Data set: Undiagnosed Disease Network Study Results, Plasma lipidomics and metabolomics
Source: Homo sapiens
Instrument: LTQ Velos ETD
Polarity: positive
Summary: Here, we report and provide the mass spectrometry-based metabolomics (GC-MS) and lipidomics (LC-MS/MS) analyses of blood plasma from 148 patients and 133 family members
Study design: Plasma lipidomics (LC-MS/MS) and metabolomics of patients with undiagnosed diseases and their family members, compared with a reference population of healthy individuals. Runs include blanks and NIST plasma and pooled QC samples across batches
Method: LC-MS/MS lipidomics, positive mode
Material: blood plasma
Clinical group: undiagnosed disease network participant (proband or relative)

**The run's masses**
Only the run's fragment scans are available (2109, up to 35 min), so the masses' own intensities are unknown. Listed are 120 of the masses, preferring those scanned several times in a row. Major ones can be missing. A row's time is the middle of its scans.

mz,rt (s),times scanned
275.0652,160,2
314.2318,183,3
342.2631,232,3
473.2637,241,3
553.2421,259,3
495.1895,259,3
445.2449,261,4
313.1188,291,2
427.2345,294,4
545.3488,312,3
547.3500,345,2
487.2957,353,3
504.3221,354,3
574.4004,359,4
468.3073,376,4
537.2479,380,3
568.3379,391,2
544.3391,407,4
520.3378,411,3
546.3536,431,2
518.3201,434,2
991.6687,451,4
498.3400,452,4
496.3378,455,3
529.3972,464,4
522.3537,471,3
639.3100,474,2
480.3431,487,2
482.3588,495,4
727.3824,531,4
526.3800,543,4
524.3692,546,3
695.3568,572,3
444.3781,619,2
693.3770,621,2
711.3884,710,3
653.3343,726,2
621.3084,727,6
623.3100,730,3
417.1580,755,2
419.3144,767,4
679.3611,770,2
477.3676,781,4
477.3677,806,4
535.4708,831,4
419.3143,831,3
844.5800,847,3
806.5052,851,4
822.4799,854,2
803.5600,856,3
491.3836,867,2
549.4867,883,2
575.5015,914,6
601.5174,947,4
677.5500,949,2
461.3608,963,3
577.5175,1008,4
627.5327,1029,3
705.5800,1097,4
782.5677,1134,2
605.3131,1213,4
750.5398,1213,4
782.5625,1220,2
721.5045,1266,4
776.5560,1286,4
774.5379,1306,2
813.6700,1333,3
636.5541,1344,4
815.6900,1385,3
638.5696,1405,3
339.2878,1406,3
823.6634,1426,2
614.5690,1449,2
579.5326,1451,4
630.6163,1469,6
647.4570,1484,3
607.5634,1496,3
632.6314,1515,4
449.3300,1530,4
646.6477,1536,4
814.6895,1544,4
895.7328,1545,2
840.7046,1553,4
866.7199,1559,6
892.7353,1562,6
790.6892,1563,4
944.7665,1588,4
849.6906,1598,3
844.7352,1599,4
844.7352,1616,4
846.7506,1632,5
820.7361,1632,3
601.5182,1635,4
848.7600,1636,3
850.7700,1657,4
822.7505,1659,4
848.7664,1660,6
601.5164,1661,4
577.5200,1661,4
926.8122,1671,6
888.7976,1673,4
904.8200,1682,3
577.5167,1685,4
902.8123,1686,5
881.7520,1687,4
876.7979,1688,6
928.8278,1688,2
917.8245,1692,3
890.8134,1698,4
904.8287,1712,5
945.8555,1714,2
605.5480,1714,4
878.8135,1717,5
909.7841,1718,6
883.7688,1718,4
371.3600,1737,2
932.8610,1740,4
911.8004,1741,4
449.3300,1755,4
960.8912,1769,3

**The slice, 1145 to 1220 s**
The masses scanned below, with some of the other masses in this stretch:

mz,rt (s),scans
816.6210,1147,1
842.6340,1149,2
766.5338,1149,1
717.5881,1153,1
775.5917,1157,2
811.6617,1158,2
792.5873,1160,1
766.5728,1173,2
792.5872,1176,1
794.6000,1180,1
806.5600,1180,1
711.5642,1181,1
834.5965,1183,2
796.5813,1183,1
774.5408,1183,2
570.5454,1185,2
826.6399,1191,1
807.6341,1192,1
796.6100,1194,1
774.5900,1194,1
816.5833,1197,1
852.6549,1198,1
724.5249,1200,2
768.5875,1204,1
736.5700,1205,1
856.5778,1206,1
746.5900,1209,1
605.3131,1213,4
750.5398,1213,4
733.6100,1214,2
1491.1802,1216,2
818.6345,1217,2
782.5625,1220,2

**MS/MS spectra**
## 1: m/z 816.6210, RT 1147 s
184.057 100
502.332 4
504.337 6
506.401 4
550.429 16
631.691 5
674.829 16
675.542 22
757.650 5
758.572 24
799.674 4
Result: Ion formula probably C44H87N3O8P+. This ion alone may not settle the call.

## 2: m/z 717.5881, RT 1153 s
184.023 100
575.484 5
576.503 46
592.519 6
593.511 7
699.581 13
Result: Ion formula probably C40H82N2O6P+. This scan alone may not settle the call.

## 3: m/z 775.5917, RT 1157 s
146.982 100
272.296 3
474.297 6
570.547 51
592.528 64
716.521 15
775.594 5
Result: Losses from the precursor: C3H9N to 716.521. Ion formula probably C42H84N2O8P+. This scan alone may not settle the call. Estimated probability 0.77.

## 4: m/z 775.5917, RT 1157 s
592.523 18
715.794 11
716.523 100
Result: Probably PC 34:2, C42H80NO8P, as [M+NH4]+. This scan alone may not settle the call. Estimated probability 0.74.

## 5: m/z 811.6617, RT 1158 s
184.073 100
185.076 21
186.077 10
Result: A weak lead: SM 42:3;O2, C47H91N2O6P, [M+H]+. Estimated probability 0.58.

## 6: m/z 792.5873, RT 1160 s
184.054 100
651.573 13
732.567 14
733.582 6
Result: Losses from the precursor: C2H4O2 to 732.567. Ion formula probably C46H83NO7P+. This scan alone may not settle the call. Some main peaks are unassigned, so the spectrum may be mixed.

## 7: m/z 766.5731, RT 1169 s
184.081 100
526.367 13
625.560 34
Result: Ion formula probably C44H81NO7P+. This scan alone may not settle the call.

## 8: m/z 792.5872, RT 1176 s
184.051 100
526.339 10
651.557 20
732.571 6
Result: Probably PC 38:4, C46H84NO8P, as [M+H-H2O]+. Estimated probability 0.78.

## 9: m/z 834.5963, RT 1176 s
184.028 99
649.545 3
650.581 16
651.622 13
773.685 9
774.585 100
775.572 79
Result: Ion formula probably C48H85NO8P+. This scan alone may not settle the call.

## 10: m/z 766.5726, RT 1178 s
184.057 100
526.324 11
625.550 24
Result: Ion formula probably C44H81NO7P+. This scan alone may not settle the call.

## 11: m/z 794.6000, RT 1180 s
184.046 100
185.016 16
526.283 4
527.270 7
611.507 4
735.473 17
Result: Ion formula probably C46H85NO7P+. This scan alone may not settle the call.

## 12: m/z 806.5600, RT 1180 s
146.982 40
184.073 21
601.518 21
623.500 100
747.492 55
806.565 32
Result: Assigned product ions: 747.492 C41H73NaO8P+, 601.518 C39H69O4+, 146.982 C2H5NaO4P+. Probably PC 36:3, C44H82NO8P, as [M+Na]+. Estimated probability 0.84.

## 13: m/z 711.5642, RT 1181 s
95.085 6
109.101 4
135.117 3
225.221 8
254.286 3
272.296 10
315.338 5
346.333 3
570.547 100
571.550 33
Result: Losses from the precursor: C2H8NO4P to 570.547. By mass alone: 95.085 C7H11+. Formula candidates: C44H75N2O5+, score 0.09.

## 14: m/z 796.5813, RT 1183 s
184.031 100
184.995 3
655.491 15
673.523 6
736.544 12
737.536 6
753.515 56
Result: Ion formula probably C45H83NO8P+.

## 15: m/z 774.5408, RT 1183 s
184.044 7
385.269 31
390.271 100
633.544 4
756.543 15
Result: Ion formula probably C45H77NO7P+. This scan alone may not settle the call.

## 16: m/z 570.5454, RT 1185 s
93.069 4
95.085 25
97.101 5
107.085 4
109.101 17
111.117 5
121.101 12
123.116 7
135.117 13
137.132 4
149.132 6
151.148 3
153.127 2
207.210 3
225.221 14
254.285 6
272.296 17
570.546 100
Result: Ion formula probably C35H72NO4+. This scan alone may not settle the call. Estimated probability 0.54.

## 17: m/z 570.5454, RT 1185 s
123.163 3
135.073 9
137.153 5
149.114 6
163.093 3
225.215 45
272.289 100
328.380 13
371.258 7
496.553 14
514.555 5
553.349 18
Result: Ion formula probably C35H72NO4+. This scan alone may not settle the call.

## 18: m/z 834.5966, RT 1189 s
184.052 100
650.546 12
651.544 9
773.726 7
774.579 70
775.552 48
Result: C48H85NO8P+; most likely C48H84NO8P as [M+H]+. No structure assigned. This scan alone may not settle the call. Estimated probability 0.77.

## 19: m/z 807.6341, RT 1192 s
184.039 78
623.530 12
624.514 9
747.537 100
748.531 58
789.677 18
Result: Ion formula probably C47H88N2O6P+. This scan alone may not settle the call. Some main peaks are unassigned, so the spectrum may be mixed.

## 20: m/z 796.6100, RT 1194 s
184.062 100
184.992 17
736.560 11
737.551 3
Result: Ion formula probably C46H85NO7P+. The selected precursor is its M+2 isotope peak.

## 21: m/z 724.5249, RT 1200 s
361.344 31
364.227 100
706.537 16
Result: A weak lead: PE 36:3, C41H76NO8P, [M+H-H2O]+. This scan alone may not settle the call. Estimated probability 0.67.

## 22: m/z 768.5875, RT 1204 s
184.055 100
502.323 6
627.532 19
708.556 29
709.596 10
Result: Ion formula probably C44H83NO7P+. This scan alone may not settle the call. Some main peaks are unassigned, so the spectrum may be mixed.

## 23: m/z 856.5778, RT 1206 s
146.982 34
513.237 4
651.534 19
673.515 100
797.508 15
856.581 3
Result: Losses from the precursor: C3H9N to 797.508. Fragments: 797.508 C45H75NaO8P+, 651.534 C43H71O4+, 146.982 C2H5NaO4P+. A weak lead: PC 40:6, C48H84NO8P, [M+Na]+. Estimated probability 0.61.

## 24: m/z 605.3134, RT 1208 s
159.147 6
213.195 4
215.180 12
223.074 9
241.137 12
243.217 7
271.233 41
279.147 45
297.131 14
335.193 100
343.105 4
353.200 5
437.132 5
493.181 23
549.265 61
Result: Ion formula C33H51O6P2+; adduct and structure open. This scan alone may not settle the call.

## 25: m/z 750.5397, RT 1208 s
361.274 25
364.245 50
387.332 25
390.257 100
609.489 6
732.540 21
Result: Ion formula probably C43H77NO7P+.

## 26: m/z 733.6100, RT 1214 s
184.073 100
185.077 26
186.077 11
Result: Ion formula probably C41H84N2O6P+. The selected precursor is its M+2 isotope peak. Estimated probability 0.56.

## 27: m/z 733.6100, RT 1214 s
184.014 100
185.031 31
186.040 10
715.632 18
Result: Ion formula probably C41H84N2O6P+. The selected precursor is its M+2 isotope peak.

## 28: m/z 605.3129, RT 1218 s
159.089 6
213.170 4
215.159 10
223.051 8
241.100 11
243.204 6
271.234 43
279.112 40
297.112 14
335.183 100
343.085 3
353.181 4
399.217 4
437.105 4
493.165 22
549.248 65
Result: Ion formula C33H51O6P2+; adduct and structure open. This scan alone may not settle the call.

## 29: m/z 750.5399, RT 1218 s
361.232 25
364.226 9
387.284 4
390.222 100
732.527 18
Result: Ion formula probably C43H77NO7P+. This scan alone may not settle the call.

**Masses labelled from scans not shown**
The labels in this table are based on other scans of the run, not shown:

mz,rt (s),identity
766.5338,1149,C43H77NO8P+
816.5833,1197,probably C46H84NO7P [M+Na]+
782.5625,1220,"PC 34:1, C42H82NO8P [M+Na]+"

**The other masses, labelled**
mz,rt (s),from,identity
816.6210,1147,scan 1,tentatively C44H87N3O8P+
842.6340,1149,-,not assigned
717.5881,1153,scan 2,tentatively C40H82N2O6P+
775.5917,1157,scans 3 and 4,"likely PC 34:2, C42H80NO8P [M+NH4]+"
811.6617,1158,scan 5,"tentatively SM 42:3;O2, C47H91N2O6P [M+H]+"
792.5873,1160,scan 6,tentatively C46H83NO7P+ (the spectrum may be mixed)
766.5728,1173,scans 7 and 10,tentatively C44H81NO7P+
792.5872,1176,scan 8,"likely PC 38:4, C46H84NO8P [M+H-H2O]+"
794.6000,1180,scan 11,tentatively C46H85NO7P+
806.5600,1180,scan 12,"likely PC 36:3, C44H82NO8P [M+Na]+"
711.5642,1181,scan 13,not assigned
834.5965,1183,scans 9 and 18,probably C48H84NO8P [M+H]+
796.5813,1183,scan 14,tentatively C45H83NO8P+
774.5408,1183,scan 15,tentatively C45H77NO7P+
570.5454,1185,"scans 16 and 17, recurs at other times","tentatively C35H72NO4+ (perhaps background, or a peak's tail)"
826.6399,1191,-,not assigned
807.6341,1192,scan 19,tentatively C47H88N2O6P+ (the spectrum may be mixed)
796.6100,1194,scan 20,perhaps an isotope peak of C46H85NO7P+
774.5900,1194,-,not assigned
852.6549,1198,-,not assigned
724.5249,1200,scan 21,"tentatively PE 36:3, C41H76NO8P [M+H-H2O]+"
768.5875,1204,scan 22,tentatively C44H83NO7P+ (the spectrum may be mixed)
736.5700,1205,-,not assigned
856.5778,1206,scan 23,"tentatively PC 40:6, C48H84NO8P [M+Na]+"
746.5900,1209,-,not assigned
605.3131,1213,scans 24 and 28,probably C33H51O6P2+
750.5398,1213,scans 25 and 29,tentatively C43H77NO7P+
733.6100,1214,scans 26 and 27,perhaps an isotope peak of C41H84N2O6P+
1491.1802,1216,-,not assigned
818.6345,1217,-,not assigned